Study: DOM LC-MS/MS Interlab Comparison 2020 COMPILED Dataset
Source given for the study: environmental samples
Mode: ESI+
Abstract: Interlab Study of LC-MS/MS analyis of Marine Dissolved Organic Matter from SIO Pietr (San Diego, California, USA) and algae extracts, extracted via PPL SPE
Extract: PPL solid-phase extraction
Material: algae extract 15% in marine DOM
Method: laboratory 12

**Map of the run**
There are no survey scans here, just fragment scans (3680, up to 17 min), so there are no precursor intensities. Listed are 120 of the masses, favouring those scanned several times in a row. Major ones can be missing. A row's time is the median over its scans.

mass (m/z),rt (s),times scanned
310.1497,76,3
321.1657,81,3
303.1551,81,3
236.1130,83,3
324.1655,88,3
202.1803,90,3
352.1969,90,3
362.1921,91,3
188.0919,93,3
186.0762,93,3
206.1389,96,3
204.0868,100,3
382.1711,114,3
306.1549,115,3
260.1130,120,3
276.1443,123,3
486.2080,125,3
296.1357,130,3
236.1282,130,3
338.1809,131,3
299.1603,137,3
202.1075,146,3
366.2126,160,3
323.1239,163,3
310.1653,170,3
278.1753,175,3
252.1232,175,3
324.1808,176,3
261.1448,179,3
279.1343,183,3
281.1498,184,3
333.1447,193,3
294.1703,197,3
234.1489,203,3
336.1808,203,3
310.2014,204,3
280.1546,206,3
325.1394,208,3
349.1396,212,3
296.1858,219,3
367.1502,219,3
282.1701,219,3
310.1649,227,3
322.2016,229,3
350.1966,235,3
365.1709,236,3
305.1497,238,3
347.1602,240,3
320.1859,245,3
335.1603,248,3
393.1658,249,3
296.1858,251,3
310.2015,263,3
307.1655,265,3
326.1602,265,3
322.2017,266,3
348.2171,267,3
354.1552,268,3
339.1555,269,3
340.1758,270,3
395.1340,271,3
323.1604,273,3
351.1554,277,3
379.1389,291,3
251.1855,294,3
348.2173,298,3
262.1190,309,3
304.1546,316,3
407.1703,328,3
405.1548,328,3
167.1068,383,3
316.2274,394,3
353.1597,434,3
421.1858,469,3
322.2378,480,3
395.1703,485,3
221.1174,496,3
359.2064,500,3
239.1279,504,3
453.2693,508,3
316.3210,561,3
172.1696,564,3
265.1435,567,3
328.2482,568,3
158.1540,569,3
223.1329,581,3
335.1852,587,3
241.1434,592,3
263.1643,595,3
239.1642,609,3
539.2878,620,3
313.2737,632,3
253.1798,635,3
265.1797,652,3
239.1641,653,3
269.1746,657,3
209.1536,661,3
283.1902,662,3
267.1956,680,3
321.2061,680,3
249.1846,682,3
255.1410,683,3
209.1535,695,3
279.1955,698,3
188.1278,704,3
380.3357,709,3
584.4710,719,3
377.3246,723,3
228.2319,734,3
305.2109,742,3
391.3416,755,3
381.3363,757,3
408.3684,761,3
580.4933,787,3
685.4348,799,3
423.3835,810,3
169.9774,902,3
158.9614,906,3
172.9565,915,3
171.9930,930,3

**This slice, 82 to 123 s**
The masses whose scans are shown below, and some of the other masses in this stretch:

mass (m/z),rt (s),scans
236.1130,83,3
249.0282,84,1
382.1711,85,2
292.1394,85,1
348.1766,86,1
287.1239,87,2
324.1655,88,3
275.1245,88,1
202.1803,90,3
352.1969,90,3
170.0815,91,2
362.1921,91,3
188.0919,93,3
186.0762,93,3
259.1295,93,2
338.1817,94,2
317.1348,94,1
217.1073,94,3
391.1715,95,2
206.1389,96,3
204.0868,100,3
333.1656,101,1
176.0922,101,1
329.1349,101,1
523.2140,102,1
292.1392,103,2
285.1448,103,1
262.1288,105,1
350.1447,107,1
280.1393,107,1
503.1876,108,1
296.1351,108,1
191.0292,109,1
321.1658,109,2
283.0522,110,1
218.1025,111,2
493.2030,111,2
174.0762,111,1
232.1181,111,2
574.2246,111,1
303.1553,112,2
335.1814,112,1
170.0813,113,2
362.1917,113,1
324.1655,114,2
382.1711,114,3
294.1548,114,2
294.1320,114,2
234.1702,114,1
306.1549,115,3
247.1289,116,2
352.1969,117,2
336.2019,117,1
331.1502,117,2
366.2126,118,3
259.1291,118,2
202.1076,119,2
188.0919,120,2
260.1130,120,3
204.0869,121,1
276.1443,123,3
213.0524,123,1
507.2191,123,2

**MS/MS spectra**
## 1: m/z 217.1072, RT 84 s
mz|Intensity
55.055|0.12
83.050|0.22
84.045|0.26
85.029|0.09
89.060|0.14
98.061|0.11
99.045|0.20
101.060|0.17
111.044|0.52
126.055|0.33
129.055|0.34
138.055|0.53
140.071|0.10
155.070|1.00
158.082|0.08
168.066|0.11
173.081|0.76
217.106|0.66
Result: Losses from the precursor: C6H10O5 to 55.055. Small ions: 158.082 C7H12NO3+, 140.071 C7H10NO2+, 129.055 C6H9O3+, 111.044 C6H7O2+, 101.060 C5H9O2+, 99.045 C5H7O2+, 98.061 C5H8NO+, 89.060 C4H9O2+, 85.029 C4H5O2+, 84.045 C4H6NO+, 83.050 C5H7O+.

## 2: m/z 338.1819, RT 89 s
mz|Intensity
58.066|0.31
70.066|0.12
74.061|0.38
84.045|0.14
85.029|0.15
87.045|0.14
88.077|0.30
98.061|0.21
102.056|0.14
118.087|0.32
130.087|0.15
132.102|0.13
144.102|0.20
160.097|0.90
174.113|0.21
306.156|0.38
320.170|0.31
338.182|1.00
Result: Likely formula C14H27NO8 ([M+H]+, ion C14H28NO8+). (p = 0.94).
Assigned peaks: m/z 58.066 C3H8N+; m/z 70.066 C4H8N+; m/z 74.061 C3H8NO+; m/z 84.045 C4H6NO+; m/z 85.029 C4H5O2+; m/z 87.045 C4H7O2+; m/z 88.077 C4H10NO+; m/z 98.061 C5H8NO+; m/z 102.056 C4H8NO2+; m/z 118.087 C5H12NO2+; m/z 130.087 C6H12NO2+; m/z 132.102 C6H14NO2+; m/z 144.102 C7H14NO2+ (loss of C7H14O6); m/z 160.097 C7H14NO3+ (loss of C7H14O5); m/z 174.113 C8H16NO3+ (loss of C6H12O5); m/z 306.156 C13H24NO7+ (loss of CH4O); m/z 320.170 C14H26NO7+ (loss of H2O); m/z 338.182 C14H28NO8+ (precursor)

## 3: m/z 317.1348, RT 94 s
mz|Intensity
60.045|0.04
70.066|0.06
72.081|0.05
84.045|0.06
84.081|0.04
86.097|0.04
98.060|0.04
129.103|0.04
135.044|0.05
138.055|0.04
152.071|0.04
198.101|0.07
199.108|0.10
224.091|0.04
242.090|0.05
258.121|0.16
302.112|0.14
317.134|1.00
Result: Likely formula C13H20N2O7 ([M+H]+, ion C13H21N2O7+). (p = 0.96).
Assigned peaks: m/z 60.045 C2H6NO+; m/z 70.066 C4H8N+; m/z 72.081 C4H10N+; m/z 84.045 C4H6NO+; m/z 84.081 C5H10N+; m/z 86.097 C5H12N+; m/z 98.060 C5H8NO+; m/z 129.103 C6H13N2O+ (loss of C7H8O6); m/z 135.044 C8H7O2+ (loss of C5H14N2O5); m/z 138.055 C7H8NO2+ (loss of C6H13NO5); m/z 152.071 C8H10NO2+ (loss of C5H11NO5); m/z 198.101 C9H14N2O3+•; m/z 199.108 C9H15N2O3+ (loss of C4H6O4); m/z 242.090 C10H14N2O5+•; m/z 258.121 C11H18N2O5+•; m/z 302.112 C12H18N2O7+•; m/z 317.134 C13H21N2O7+ (precursor)

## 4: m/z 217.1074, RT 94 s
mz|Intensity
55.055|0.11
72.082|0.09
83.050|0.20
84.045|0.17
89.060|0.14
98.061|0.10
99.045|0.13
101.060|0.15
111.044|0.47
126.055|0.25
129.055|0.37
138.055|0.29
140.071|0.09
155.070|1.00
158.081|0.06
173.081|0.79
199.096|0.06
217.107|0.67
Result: Tentatively Lactone G (AA-DEG), O=C1CCCCC(=O)OCCOCCO1 or a related isomer (C10H16O5, [M+H]+). (p = 0.59).
Ranked candidates for C10H16O5 [M+H]+: Lactone G (AA-DEG), O=C1CCCCC(=O)OCCOCCO1 0.39; not listed 0.61
Assigned peaks: m/z 55.055 C4H7+ (loss of C6H10O5); m/z 83.050 C5H7O+ (loss of C5H10O4); m/z 89.060 C4H9O2+ (loss of C6H8O3); m/z 99.045 C5H7O2+ (loss of C5H10O3); m/z 101.060 C5H9O2+ (loss of C5H8O3); m/z 111.044 C6H7O2+ (loss of C4H10O3); m/z 129.055 C6H9O3+ (loss of C4H8O2); m/z 155.070 C8H11O3+ (loss of C2H6O2); m/z 173.081 C8H13O4+ (loss of C2H4O); m/z 217.107 C10H17O5+ (precursor)

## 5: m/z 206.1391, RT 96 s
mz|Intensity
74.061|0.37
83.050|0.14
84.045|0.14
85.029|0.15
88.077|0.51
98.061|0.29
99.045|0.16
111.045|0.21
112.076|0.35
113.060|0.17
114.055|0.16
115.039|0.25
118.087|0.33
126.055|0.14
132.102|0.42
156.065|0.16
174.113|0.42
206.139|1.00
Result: Ion formula C9H20NO4+; adduct and structure open. (p = 0.97).
Assigned peaks: m/z 74.061 C3H8NO+ (loss of C6H12O3); m/z 83.050 C5H7O+; m/z 84.045 C4H6NO+; m/z 85.029 C4H5O2+; m/z 88.077 C4H10NO+ (loss of C5H10O3); m/z 98.061 C5H8NO+; m/z 99.045 C5H7O2+; m/z 111.045 C6H7O2+; m/z 112.076 C6H10NO+; m/z 113.060 C6H9O2+; m/z 118.087 C5H12NO2+ (loss of C4H8O2); m/z 126.055 C6H8NO2+; m/z 132.102 C6H14NO2+ (loss of C3H6O2); m/z 174.113 C8H16NO3+ (loss of CH4O); m/z 206.139 C9H20NO4+ (precursor)

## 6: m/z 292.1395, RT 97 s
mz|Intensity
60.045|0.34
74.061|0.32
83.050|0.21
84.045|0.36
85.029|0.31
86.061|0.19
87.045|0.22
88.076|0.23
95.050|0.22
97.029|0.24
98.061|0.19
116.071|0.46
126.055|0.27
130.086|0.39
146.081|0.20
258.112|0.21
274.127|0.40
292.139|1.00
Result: Ion formula C12H22NO7+; adduct and structure open. (p = 0.99).
Assigned peaks: m/z 60.045 C2H6NO+; m/z 74.061 C3H8NO+; m/z 83.050 C5H7O+; m/z 84.045 C4H6NO+; m/z 85.029 C4H5O2+; m/z 86.061 C4H8NO+; m/z 87.045 C4H7O2+; m/z 88.076 C4H10NO+; m/z 95.050 C6H7O+ (loss of C6H15NO6); m/z 97.029 C5H5O2+ (loss of C7H17NO5); m/z 98.061 C5H8NO+ (loss of C7H14O6); m/z 116.071 C5H10NO2+ (loss of C7H12O5); m/z 126.055 C6H8NO2+ (loss of C6H14O5); m/z 130.086 C6H12NO2+ (loss of C6H10O5); m/z 146.081 C6H12NO3+ (loss of C6H10O4); m/z 292.139 C12H22NO7+ (precursor)

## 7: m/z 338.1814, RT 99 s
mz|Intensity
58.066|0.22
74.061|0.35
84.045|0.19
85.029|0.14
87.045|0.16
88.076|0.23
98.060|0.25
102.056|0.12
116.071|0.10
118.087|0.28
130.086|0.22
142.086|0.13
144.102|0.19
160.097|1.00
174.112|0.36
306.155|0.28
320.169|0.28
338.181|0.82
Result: Ion formula C14H28NO8+; adduct and structure open. (p = 1.00).
Assigned peaks: m/z 58.066 C3H8N+; m/z 74.061 C3H8NO+; m/z 84.045 C4H6NO+; m/z 85.029 C4H5O2+; m/z 87.045 C4H7O2+; m/z 88.076 C4H10NO+; m/z 98.060 C5H8NO+; m/z 102.056 C4H8NO2+; m/z 116.071 C5H10NO2+; m/z 118.087 C5H12NO2+; m/z 130.086 C6H12NO2+; m/z 142.086 C7H12NO2+ (loss of C7H16O6); m/z 144.102 C7H14NO2+ (loss of C7H14O6); m/z 160.097 C7H14NO3+ (loss of C7H14O5); m/z 174.112 C8H16NO3+ (loss of C6H12O5); m/z 306.155 C13H24NO7+ (loss of CH4O); m/z 338.181 C14H28NO8+ (precursor)

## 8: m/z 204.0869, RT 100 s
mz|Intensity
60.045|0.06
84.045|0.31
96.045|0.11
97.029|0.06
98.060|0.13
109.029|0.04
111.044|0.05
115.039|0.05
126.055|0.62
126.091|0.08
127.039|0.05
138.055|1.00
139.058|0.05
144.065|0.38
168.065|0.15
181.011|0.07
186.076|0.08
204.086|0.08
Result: Ion formula C8H14NO5+; adduct and structure open. (p = 1.00).
Assigned peaks: m/z 60.045 C2H6NO+ (loss of C6H8O4); m/z 84.045 C4H6NO+ (loss of C4H8O4); m/z 96.045 C5H6NO+ (loss of C3H8O4); m/z 97.029 C5H5O2+ (loss of C3H9NO3); m/z 98.060 C5H8NO+ (loss of C3H6O4); m/z 109.029 C6H5O2+; m/z 111.044 C6H7O2+ (loss of C2H7NO3); m/z 115.039 C5H7O3+ (loss of C3H7NO2); m/z 126.055 C6H8NO2+ (loss of C2H6O3); m/z 126.091 C7H12NO+ (loss of CH2O4); m/z 127.039 C6H7O3+ (loss of C2H7NO2); m/z 138.055 C7H8NO2+; m/z 144.065 C6H10NO3+ (loss of C2H4O2); m/z 168.065 C8H10NO3+ (loss of 2 H2O); m/z 186.076 C8H12NO4+ (loss of H2O); m/z 204.086 C8H14NO5+ (precursor)

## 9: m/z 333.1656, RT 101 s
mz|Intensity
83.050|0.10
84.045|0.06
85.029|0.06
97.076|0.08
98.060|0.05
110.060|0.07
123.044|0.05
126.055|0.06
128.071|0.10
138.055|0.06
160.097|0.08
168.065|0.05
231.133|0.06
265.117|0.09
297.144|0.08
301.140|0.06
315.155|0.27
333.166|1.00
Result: Likely formula C14H24N2O7 ([M+H]+, ion C14H25N2O7+). (p = 0.77).
Assigned peaks: m/z 83.050 C5H7O+; m/z 84.045 C4H6NO+; m/z 85.029 C4H5O2+; m/z 97.076 C5H9N2+; m/z 98.060 C5H8NO+; m/z 110.060 C6H8NO+; m/z 123.044 C7H7O2+; m/z 126.055 C6H8NO2+; m/z 128.071 C6H10NO2+; m/z 138.055 C7H8NO2+ (loss of C7H17NO5); m/z 160.097 C7H14NO3+ (loss of C7H11NO4); m/z 168.065 C8H10NO3+ (loss of C6H15NO4); m/z 301.140 C13H21N2O6+ (loss of CH4O); m/z 315.155 C14H23N2O6+ (loss of H2O); m/z 333.166 C14H25N2O7+ (precursor)

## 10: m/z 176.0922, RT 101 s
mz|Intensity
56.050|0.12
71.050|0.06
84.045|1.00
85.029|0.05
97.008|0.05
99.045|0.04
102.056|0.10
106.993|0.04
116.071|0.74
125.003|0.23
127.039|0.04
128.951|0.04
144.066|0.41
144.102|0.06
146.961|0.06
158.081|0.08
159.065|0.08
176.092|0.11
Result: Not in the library, but it fragments like Glutamic acid gamma methyl ester (COC(=O)CCC(N)C(=O)O) offset by +14.0157 = +CH2. Formula C7H13NO4, [M+H]+. Most simply one more CH2 (methylated form or homolog), position undetermined. The formula is firmer than the structure.
Assigned peaks: m/z 56.050 C3H6N+ (loss of C4H8O4); m/z 71.050 C4H7O+ (loss of C3H7NO3); m/z 84.045 C4H6NO+ (loss of C3H8O3); m/z 85.029 C4H5O2+ (loss of C3H9NO2); m/z 99.045 C5H7O2+ (loss of C2H7NO2); m/z 102.056 C4H8NO2+ (loss of C3H6O2); m/z 116.071 C5H10NO2+ (loss of C2H4O2); m/z 127.039 C6H7O3+; m/z 144.066 C6H10NO3+ (loss of CH4O); m/z 158.081 C7H12NO3+ (loss of H2O); m/z 159.065 C7H11O4+ (loss of NH3); m/z 176.092 C7H14NO4+ (precursor)

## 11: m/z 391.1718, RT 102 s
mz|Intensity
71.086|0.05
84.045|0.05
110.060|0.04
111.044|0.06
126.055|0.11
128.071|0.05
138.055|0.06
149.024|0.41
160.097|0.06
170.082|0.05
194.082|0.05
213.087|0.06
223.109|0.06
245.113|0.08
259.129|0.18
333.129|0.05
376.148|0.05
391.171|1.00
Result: Likely formula C16H26N2O9 ([M+H]+, ion C16H27N2O9+). (p = 0.79).
Assigned peaks: m/z 71.086 C5H11+; m/z 84.045 C4H6NO+; m/z 110.060 C6H8NO+; m/z 111.044 C6H7O2+; m/z 126.055 C6H8NO2+; m/z 128.071 C6H10NO2+; m/z 138.055 C7H8NO2+; m/z 149.024 C8H5O3+; m/z 160.097 C7H14NO3+; m/z 170.082 C8H12NO3+; m/z 194.082 C10H12NO3+ (loss of C6H15NO6); m/z 213.087 C9H13N2O4+ (loss of C7H14O5); m/z 223.109 C11H15N2O3+ (loss of C5H12O6); m/z 259.129 C11H19N2O5+ (loss of C5H8O4); m/z 333.129 C13H21N2O8+ (loss of C3H6O); m/z 376.148 C15H24N2O9+•; m/z 391.171 C16H27N2O9+ (precursor)

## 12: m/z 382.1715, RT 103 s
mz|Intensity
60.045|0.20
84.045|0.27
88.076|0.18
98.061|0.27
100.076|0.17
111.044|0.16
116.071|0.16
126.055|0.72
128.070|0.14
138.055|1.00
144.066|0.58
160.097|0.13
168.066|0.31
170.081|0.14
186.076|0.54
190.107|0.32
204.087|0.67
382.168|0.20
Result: Tentatively alpha-Fucp-(1->3)-GlcpNAcOMe, COC1OC(CO)C(O)C(OC2OC(C)C(O)C(O)C2O)C1NC(C)=O or a related isomer (C15H27NO10, [M+H]+). (p = 0.51). Class: Organooxygen compounds.
Assigned peaks: m/z 60.045 C2H6NO+; m/z 84.045 C4H6NO+; m/z 88.076 C4H10NO+; m/z 98.061 C5H8NO+; m/z 100.076 C5H10NO+; m/z 111.044 C6H7O2+; m/z 116.071 C5H10NO2+; m/z 126.055 C6H8NO2+; m/z 128.070 C6H10NO2+; m/z 138.055 C7H8NO2+; m/z 144.066 C6H10NO3+; m/z 160.097 C7H14NO3+; m/z 168.066 C8H10NO3+; m/z 170.081 C8H12NO3+; m/z 186.076 C8H12NO4+ (loss of C7H16O6); m/z 190.107 C8H16NO4+ (loss of C7H12O6); m/z 204.087 C8H14NO5+ (loss of C7H14O5); m/z 382.168 C15H28NO10+ (precursor)

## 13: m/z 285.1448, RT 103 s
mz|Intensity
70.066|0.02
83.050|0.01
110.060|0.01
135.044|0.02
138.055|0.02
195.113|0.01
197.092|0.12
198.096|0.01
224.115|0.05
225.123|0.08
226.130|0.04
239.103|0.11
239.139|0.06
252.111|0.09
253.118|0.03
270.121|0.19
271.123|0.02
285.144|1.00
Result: Ion formula C13H21N2O5+; adduct and structure open. (p = 1.00). Class: Carboxylic acids and derivatives.
Assigned peaks: m/z 70.066 C4H8N+; m/z 83.050 C5H7O+; m/z 110.060 C6H8NO+ (loss of C7H13NO4); m/z 135.044 C8H7O2+ (loss of C5H14N2O3); m/z 138.055 C7H8NO2+ (loss of C6H13NO3); m/z 195.113 C10H15N2O2+ (loss of C3H6O3); m/z 197.092 C9H13N2O3+ (loss of C4H8O2); m/z 225.123 C11H17N2O3+ (loss of C2H4O2); m/z 239.103 C11H15N2O4+ (loss of C2H6O); m/z 252.111 C12H16N2O4+•; m/z 270.121 C12H18N2O5+•; m/z 285.144 C13H21N2O5+ (precursor)

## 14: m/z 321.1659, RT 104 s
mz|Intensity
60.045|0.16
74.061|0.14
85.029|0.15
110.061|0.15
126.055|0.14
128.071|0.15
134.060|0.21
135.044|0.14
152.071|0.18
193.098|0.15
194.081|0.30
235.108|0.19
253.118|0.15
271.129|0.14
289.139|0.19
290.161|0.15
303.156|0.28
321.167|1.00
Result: Likely formula C13H24N2O7 ([M+H]+, ion C13H25N2O7+). (p = 0.93).
Assigned peaks: m/z 60.045 C2H6NO+; m/z 74.061 C3H8NO+; m/z 85.029 C4H5O2+; m/z 110.061 C6H8NO+; m/z 126.055 C6H8NO2+ (loss of C7H17NO5); m/z 128.071 C6H10NO2+ (loss of C7H15NO5); m/z 134.060 C8H8NO+; m/z 135.044 C8H7O2+; m/z 152.071 C8H10NO2+; m/z 193.098 C10H13N2O2+; m/z 194.081 C10H12NO3+; m/z 235.108 C12H15N2O3+; m/z 289.139 C12H21N2O6+ (loss of CH4O); m/z 303.156 C13H23N2O6+ (loss of H2O); m/z 321.167 C13H25N2O7+ (precursor)

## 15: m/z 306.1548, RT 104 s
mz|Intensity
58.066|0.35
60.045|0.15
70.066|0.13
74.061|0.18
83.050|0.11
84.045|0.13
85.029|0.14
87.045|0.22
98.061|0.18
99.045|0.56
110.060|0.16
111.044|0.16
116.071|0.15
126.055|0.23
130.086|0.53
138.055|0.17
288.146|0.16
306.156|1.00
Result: Ion formula C13H24NO7+; adduct and structure open. (p = 0.99).
Assigned peaks: m/z 58.066 C3H8N+; m/z 60.045 C2H6NO+; m/z 70.066 C4H8N+; m/z 74.061 C3H8NO+; m/z 83.050 C5H7O+; m/z 84.045 C4H6NO+; m/z 85.029 C4H5O2+; m/z 87.045 C4H7O2+; m/z 98.061 C5H8NO+; m/z 99.045 C5H7O2+; m/z 110.060 C6H8NO+ (loss of C7H16O6); m/z 111.044 C6H7O2+ (loss of C7H17NO5); m/z 116.071 C5H10NO2+ (loss of C8H14O5); m/z 126.055 C6H8NO2+ (loss of C7H16O5); m/z 130.086 C6H12NO2+ (loss of C7H12O5); m/z 138.055 C7H8NO2+; m/z 288.146 C13H22NO6+ (loss of H2O); m/z 306.156 C13H24NO7+ (precursor)

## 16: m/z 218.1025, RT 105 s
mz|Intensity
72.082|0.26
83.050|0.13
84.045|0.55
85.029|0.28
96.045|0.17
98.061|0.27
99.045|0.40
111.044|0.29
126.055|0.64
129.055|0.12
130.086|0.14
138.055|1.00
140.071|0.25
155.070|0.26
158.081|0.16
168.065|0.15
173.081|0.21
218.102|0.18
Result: Ion formula C9H16NO5+; adduct and structure open. (p = 1.00).
Assigned peaks: m/z 72.082 C4H10N+ (loss of C5H6O5); m/z 83.050 C5H7O+ (loss of C4H9NO4); m/z 84.045 C4H6NO+ (loss of C5H10O4); m/z 85.029 C4H5O2+ (loss of C5H11NO3); m/z 96.045 C5H6NO+ (loss of C4H10O4); m/z 98.061 C5H8NO+ (loss of C4H8O4); m/z 99.045 C5H7O2+ (loss of C4H9NO3); m/z 111.044 C6H7O2+ (loss of C3H9NO3); m/z 126.055 C6H8NO2+ (loss of C3H8O3); m/z 129.055 C6H9O3+ (loss of C3H7NO2); m/z 130.086 C6H12NO2+ (loss of C3H4O3); m/z 138.055 C7H8NO2+; m/z 140.071 C7H10NO2+ (loss of C2H6O3); m/z 155.070 C8H11O3+ (loss of CH5NO2); m/z 158.081 C7H12NO3+ (loss of C2H4O2); m/z 168.065 C8H10NO3+; m/z 173.081 C8H13O4+ (loss of CH3NO); m/z 218.102 C9H16NO5+ (precursor)

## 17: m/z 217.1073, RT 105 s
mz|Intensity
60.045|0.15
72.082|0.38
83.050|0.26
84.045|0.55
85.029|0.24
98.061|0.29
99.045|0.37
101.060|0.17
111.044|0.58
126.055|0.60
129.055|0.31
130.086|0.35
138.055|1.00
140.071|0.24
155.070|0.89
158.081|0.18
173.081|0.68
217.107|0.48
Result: Small ions: 158.081 C7H12NO3+, 129.055 C6H9O3+, 111.044 C6H7O2+, 101.060 C5H9O2+, 99.045 C5H7O2+, 98.061 C5H8NO+, 85.029 C4H5O2+, 84.045 C4H6NO+, 83.050 C5H7O+, 72.082 C4H10N+.

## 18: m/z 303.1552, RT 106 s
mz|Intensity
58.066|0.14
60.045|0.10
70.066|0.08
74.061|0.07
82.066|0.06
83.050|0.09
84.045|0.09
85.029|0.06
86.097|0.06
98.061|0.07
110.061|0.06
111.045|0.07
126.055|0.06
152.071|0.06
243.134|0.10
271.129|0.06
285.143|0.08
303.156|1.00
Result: Appears at about the same time as scan 14, and together they fit one molecule, C13H24N2O7, as [M+H]+ there and [M+H-H2O]+ here. So this ion is probably C13H23N2O6+.
Assigned peaks: m/z 58.066 C3H8N+; m/z 60.045 C2H6NO+; m/z 70.066 C4H8N+; m/z 74.061 C3H8NO+; m/z 82.066 C5H8N+; m/z 83.050 C5H7O+; m/z 84.045 C4H6NO+; m/z 85.029 C4H5O2+; m/z 86.097 C5H12N+; m/z 98.061 C5H8NO+; m/z 110.061 C6H8NO+ (loss of C7H15NO5); m/z 111.045 C6H7O2+ (loss of C7H16N2O4); m/z 126.055 C6H8NO2+ (loss of C7H15NO4); m/z 152.071 C8H10NO2+ (loss of C5H13NO4); m/z 243.134 C11H19N2O4+ (loss of C2H4O2); m/z 271.129 C12H19N2O5+ (loss of CH4O); m/z 303.156 C13H23N2O6+ (precursor)

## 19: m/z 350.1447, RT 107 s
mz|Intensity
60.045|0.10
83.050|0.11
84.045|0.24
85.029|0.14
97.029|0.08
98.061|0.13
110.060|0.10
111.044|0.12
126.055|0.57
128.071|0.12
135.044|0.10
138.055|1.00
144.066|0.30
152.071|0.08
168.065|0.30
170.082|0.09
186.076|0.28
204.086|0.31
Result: Ion formula C14H24NO9+; adduct and structure open. (p = 1.00).
Assigned peaks: m/z 60.045 C2H6NO+; m/z 83.050 C5H7O+; m/z 84.045 C4H6NO+; m/z 85.029 C4H5O2+; m/z 97.029 C5H5O2+; m/z 98.061 C5H8NO+; m/z 110.060 C6H8NO+; m/z 111.044 C6H7O2+; m/z 126.055 C6H8NO2+; m/z 128.071 C6H10NO2+; m/z 135.044 C8H7O2+; m/z 138.055 C7H8NO2+; m/z 144.066 C6H10NO3+; m/z 152.071 C8H10NO2+ (loss of C6H14O7); m/z 168.065 C8H10NO3+ (loss of C6H14O6); m/z 170.082 C8H12NO3+ (loss of C6H12O6); m/z 186.076 C8H12NO4+ (loss of C6H12O5); m/z 204.086 C8H14NO5+ (loss of C6H10O4)

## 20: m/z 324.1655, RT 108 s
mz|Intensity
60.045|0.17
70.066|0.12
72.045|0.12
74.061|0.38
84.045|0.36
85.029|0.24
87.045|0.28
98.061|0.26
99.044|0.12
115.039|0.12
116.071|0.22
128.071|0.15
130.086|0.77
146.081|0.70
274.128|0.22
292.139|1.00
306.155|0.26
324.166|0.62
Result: Ion formula C13H26NO8+; adduct and structure open. (p = 0.99).
Assigned peaks: m/z 60.045 C2H6NO+; m/z 70.066 C4H8N+; m/z 72.045 C3H6NO+; m/z 74.061 C3H8NO+; m/z 84.045 C4H6NO+; m/z 85.029 C4H5O2+; m/z 87.045 C4H7O2+; m/z 98.061 C5H8NO+; m/z 99.044 C5H7O2+; m/z 115.039 C5H7O3+; m/z 116.071 C5H10NO2+; m/z 128.071 C6H10NO2+ (loss of C7H16O6); m/z 130.086 C6H12NO2+ (loss of C7H14O6); m/z 146.081 C6H12NO3+ (loss of C7H14O5); m/z 292.139 C12H22NO7+ (loss of CH4O); m/z 306.155 C13H24NO7+ (loss of H2O); m/z 324.166 C13H26NO8+ (precursor)

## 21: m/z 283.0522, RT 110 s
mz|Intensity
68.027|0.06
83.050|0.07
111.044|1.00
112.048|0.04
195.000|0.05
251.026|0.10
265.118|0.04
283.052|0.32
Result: Precursor ion composition C17H12ClO2+; no structure assigned.
Assigned peaks: m/z 83.050 C5H7O+; m/z 111.044 C6H7O2+ (loss of C11H5Cl); m/z 251.026 C16H8ClO+ (loss of CH4O); m/z 283.052 C17H12ClO2+ (precursor)

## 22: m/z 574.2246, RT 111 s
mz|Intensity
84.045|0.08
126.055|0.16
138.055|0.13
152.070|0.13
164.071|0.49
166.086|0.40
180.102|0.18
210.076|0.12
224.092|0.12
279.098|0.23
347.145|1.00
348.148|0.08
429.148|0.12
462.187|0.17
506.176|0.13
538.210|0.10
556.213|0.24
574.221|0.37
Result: Best formula C26H32FN7O5S as [M+H]+; not identified further.
Assigned peaks: m/z 84.045 C4H6NO+; m/z 126.055 C6H8NO2+; m/z 138.055 C7H8NO2+; m/z 164.071 C9H10NO2+; m/z 556.213 C26H31FN7O4S+ (loss of H2O); m/z 574.221 C26H33FN7O5S+ (precursor)

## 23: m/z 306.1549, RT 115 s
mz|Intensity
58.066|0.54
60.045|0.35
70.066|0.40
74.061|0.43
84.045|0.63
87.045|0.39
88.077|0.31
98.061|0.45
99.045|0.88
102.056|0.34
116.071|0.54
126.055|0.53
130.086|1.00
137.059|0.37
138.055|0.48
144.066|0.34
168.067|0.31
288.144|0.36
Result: Ion formula C13H24NO7+; adduct and structure open. (p = 0.99).
Assigned peaks: m/z 58.066 C3H8N+; m/z 60.045 C2H6NO+; m/z 70.066 C4H8N+; m/z 74.061 C3H8NO+; m/z 84.045 C4H6NO+; m/z 87.045 C4H7O2+; m/z 88.077 C4H10NO+; m/z 98.061 C5H8NO+; m/z 99.045 C5H7O2+; m/z 102.056 C4H8NO2+; m/z 116.071 C5H10NO2+ (loss of C8H14O5); m/z 126.055 C6H8NO2+ (loss of C7H16O5); m/z 130.086 C6H12NO2+ (loss of C7H12O5); m/z 137.059 C8H9O2+; m/z 138.055 C7H8NO2+; m/z 144.066 C6H10NO3+ (loss of C7H14O4); m/z 168.067 C8H10NO3+; m/z 288.144 C13H22NO6+ (loss of H2O)

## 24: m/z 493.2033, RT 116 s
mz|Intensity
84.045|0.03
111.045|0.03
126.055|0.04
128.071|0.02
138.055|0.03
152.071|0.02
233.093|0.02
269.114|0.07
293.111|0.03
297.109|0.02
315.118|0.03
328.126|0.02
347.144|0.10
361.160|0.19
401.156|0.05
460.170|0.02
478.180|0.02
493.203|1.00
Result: Likely formula C20H32N2O12 ([M+H]+, ion C20H33N2O12+). (p = 0.89).
Assigned peaks: m/z 84.045 C4H6NO+; m/z 111.045 C6H7O2+; m/z 126.055 C6H8NO2+; m/z 128.071 C6H10NO2+; m/z 138.055 C7H8NO2+; m/z 152.071 C8H10NO2+; m/z 233.093 C12H13N2O3+; m/z 269.114 C12H17N2O5+; m/z 297.109 C13H17N2O6+ (loss of C7H16O6); m/z 328.126 C14H20N2O7+•; m/z 361.160 C15H25N2O8+ (loss of C5H8O4); m/z 401.156 C17H25N2O9+ (loss of C3H8O3); m/z 460.170 C19H28N2O11+•; m/z 493.203 C20H33N2O12+ (precursor)

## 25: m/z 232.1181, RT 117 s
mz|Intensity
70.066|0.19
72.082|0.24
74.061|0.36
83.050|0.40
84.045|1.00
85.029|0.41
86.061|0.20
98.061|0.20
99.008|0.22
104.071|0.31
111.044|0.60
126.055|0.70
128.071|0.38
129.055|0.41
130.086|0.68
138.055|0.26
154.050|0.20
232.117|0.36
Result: Ion formula C10H18NO5+; adduct and structure open. (p = 0.99).
Assigned peaks: m/z 70.066 C4H8N+ (loss of C6H10O5); m/z 72.082 C4H10N+ (loss of C6H8O5); m/z 74.061 C3H8NO+ (loss of C7H10O4); m/z 83.050 C5H7O+ (loss of C5H11NO4); m/z 84.045 C4H6NO+ (loss of C6H12O4); m/z 85.029 C4H5O2+ (loss of C6H13NO3); m/z 86.061 C4H8NO+ (loss of C6H10O4); m/z 98.061 C5H8NO+ (loss of C5H10O4); m/z 99.008 C4H3O3+ (loss of C6H15NO2); m/z 104.071 C4H10NO2+ (loss of C6H8O3); m/z 111.044 C6H7O2+ (loss of C4H11NO3); m/z 126.055 C6H8NO2+ (loss of C4H10O3); m/z 128.071 C6H10NO2+ (loss of C4H8O3); m/z 129.055 C6H9O3+ (loss of C4H9NO2); m/z 130.086 C6H12NO2+ (loss of C4H6O3); m/z 138.055 C7H8NO2+; m/z 154.050 C7H8NO3+; m/z 232.117 C10H18NO5+ (precursor)

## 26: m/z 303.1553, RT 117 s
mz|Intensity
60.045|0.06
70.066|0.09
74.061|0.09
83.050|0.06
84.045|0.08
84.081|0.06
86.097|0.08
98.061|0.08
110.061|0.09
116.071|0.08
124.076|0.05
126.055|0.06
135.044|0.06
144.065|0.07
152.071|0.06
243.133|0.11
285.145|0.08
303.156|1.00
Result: This mass peaks at the same time as that of scan 14, and together they fit one molecule, C13H24N2O7, as [M+H]+ there and [M+H-H2O]+ here. The ion is then C13H23N2O6+.
Assigned peaks: m/z 60.045 C2H6NO+; m/z 70.066 C4H8N+; m/z 74.061 C3H8NO+; m/z 83.050 C5H7O+; m/z 84.045 C4H6NO+; m/z 84.081 C5H10N+; m/z 86.097 C5H12N+; m/z 98.061 C5H8NO+; m/z 110.061 C6H8NO+ (loss of C7H15NO5); m/z 116.071 C5H10NO2+ (loss of C8H13NO4); m/z 124.076 C7H10NO+ (loss of C6H13NO5); m/z 126.055 C6H8NO2+ (loss of C7H15NO4); m/z 135.044 C8H7O2+; m/z 144.065 C6H10NO3+ (loss of C7H13NO3); m/z 152.071 C8H10NO2+ (loss of C5H13NO4); m/z 285.145 C13H21N2O5+ (loss of H2O); m/z 303.156 C13H23N2O6+ (precursor)

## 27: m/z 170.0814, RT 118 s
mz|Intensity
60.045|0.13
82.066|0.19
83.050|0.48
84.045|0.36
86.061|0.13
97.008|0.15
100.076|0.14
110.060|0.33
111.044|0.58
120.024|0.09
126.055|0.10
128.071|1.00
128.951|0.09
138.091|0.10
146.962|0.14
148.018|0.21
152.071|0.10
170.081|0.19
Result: Ion formula C8H12NO3+; adduct and structure open. (p = 0.99).
Assigned peaks: m/z 60.045 C2H6NO+ (loss of C6H6O2); m/z 82.066 C5H8N+ (loss of C3H4O3); m/z 83.050 C5H7O+ (loss of C3H5NO2); m/z 84.045 C4H6NO+ (loss of C4H6O2); m/z 86.061 C4H8NO+ (loss of C4H4O2); m/z 100.076 C5H10NO+ (loss of C3H2O2); m/z 110.060 C6H8NO+ (loss of C2H4O2); m/z 111.044 C6H7O2+ (loss of C2H5NO); m/z 126.055 C6H8NO2+ (loss of C2H4O); m/z 128.071 C6H10NO2+ (loss of C2H2O); m/z 152.071 C8H10NO2+ (loss of H2O); m/z 170.081 C8H12NO3+ (precursor)

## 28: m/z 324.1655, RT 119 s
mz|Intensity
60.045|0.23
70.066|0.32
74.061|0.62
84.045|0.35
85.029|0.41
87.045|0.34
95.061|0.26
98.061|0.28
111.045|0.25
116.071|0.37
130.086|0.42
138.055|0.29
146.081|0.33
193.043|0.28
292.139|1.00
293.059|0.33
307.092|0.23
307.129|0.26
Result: Likely formula C13H25NO8 ([M+H]+, ion C13H26NO8+). (p = 0.84).
Assigned peaks: m/z 60.045 C2H6NO+; m/z 70.066 C4H8N+; m/z 74.061 C3H8NO+; m/z 84.045 C4H6NO+; m/z 85.029 C4H5O2+; m/z 87.045 C4H7O2+; m/z 98.061 C5H8NO+; m/z 111.045 C6H7O2+; m/z 116.071 C5H10NO2+; m/z 130.086 C6H12NO2+ (loss of C7H14O6); m/z 138.055 C7H8NO2+; m/z 146.081 C6H12NO3+ (loss of C7H14O5); m/z 292.139 C12H22NO7+ (loss of CH4O)

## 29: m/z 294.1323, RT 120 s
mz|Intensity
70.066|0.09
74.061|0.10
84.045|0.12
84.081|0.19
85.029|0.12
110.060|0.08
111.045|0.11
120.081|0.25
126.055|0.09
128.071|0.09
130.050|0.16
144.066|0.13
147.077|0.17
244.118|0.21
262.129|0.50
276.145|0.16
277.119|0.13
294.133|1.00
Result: Small ions: 147.077 C5H11N2O3+, 144.066 C6H10NO3+, 130.050 C5H8NO3+, 128.071 C6H10NO2+, 126.055 C6H8NO2+, 120.081 C8H10N+, 111.045 C6H7O2+, 110.060 C6H8NO+, 85.029 C4H5O2+, 84.081 C5H10N+, 84.045 C4H6NO+, 70.066 C4H8N+.

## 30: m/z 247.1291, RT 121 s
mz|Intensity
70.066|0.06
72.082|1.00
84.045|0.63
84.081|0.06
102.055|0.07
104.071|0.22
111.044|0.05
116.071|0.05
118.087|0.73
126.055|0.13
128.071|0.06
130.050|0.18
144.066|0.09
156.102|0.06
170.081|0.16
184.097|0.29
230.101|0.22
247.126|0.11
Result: Tentatively gamma-glutamylvaline, CC(C)C(NC(=O)CCC(N)C(=O)O)C(=O)O (C10H18N2O5, [M+H]+). (p = 0.67).
Ranked candidates for C10H18N2O5 [M+H]+: gamma-glutamylvaline, CC(C)C(NC(=O)CCC(N)C(=O)O)C(=O)O 0.67; 2-amino-5-[[(1S)-1-carboxybutyl]amino]-5-oxopentanoic acid, CCCC(NC(=O)CCC(N)C(=O)O)C(=O)O 0.04; not listed 0.29
Assigned peaks: m/z 70.066 C4H8N+ (loss of C6H11NO5); m/z 72.082 C4H10N+ (loss of C6H9NO5); m/z 84.045 C4H6NO+ (loss of C6H13NO4); m/z 84.081 C5H10N+ (loss of C5H9NO5); m/z 102.055 C4H8NO2+ (loss of C6H11NO3); m/z 104.071 C4H10NO2+ (loss of C6H9NO3); m/z 111.044 C6H7O2+ (loss of C4H12N2O3); m/z 116.071 C5H10NO2+ (loss of C5H9NO3); m/z 118.087 C5H12NO2+ (loss of C5H7NO3); m/z 126.055 C6H8NO2+ (loss of C4H11NO3); m/z 128.071 C6H10NO2+ (loss of C4H9NO3); m/z 130.050 C5H8NO3+ (loss of C5H11NO2); m/z 144.066 C6H10NO3+ (loss of C4H9NO2); m/z 156.102 C8H14NO2+ (loss of C2H5NO3); m/z 170.081 C8H12NO3+ (loss of C2H7NO2); m/z 184.097 C9H14NO3+ (loss of CH5NO2)

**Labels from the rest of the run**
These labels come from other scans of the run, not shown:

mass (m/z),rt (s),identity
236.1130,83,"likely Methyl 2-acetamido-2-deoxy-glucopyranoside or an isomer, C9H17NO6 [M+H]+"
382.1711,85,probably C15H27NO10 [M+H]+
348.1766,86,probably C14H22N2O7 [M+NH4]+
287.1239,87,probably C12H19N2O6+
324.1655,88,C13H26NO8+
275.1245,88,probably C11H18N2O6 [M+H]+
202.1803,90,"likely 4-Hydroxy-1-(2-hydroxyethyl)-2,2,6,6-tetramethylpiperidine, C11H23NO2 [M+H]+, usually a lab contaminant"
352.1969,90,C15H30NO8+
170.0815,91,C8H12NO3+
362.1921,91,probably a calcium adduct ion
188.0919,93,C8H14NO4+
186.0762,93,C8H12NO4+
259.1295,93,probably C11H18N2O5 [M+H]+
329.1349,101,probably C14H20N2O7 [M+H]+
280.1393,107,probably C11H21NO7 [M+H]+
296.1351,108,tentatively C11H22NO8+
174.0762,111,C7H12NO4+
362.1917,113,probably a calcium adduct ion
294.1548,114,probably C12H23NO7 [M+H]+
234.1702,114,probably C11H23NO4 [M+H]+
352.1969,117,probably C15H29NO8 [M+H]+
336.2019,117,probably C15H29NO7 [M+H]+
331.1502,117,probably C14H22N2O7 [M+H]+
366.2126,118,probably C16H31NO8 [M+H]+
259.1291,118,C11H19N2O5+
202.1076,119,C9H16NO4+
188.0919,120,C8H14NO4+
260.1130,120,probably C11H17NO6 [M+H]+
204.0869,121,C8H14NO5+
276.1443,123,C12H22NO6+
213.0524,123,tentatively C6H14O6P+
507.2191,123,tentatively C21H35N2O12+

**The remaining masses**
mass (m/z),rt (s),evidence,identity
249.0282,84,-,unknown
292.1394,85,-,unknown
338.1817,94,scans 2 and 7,probably C14H27NO8 [M+H]+
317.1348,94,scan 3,probably C13H20N2O7 [M+H]+
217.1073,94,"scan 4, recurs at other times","tentatively Lactone G (AA-DEG) or an isomer, C10H16O5 [M+H]+, usually a lab contaminant (perhaps background, or a peak's tail)"
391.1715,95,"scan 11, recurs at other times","probably C16H26N2O9 [M+H]+ (perhaps background, or a peak's tail)"
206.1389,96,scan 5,C9H20NO4+
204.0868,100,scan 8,C8H14NO5+
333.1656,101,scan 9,probably C14H24N2O7 [M+H]+
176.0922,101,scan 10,probably C7H13NO4 [M+H]+
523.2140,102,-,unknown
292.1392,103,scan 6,C12H22NO7+
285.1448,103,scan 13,C13H21N2O5+
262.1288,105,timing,probably [M+H-H2O]+ of the molecule that gives 280.1393 (C11H21NO7)
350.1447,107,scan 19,C14H24NO9+
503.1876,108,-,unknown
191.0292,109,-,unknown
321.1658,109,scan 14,probably C13H24N2O7 [M+H]+
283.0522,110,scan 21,C17H12ClO2+
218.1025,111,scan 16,C9H16NO5+
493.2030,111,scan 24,probably C20H32N2O12 [M+H]+
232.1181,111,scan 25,C10H18NO5+
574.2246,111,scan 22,probably C26H32FN7O5S [M+H]+
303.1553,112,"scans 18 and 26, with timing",probably [M+H-H2O]+ of the molecule that gives 321.1658 (C13H24N2O7)
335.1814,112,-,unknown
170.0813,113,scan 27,C8H12NO3+
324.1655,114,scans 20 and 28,probably C13H25NO8 [M+H]+
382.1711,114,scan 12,"tentatively alpha-Fucp-(1->3)-GlcpNAcOMe or an isomer, C15H27NO10 [M+H]+"
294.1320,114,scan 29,unknown
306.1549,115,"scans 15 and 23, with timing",probably [M+H-H2O]+ of the molecule that gives 324.1655 (C13H25NO8)
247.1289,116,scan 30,"tentatively gamma-glutamylvaline, C10H18N2O5 [M+H]+"

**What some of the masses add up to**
- At 107 s, 2 masses probably come from one molecule, C11H21NO7: 280.1393 [M+H]+ and 262.1288 [M+H-H2O]+.
- At 109 s, 2 masses probably come from one molecule, C13H24N2O7: 321.1658 [M+H]+ and 303.1553 [M+H-H2O]+.
- At 114 s, 2 masses probably come from one molecule, C13H25NO8: 324.1655 [M+H]+ and 306.1549 [M+H-H2O]+.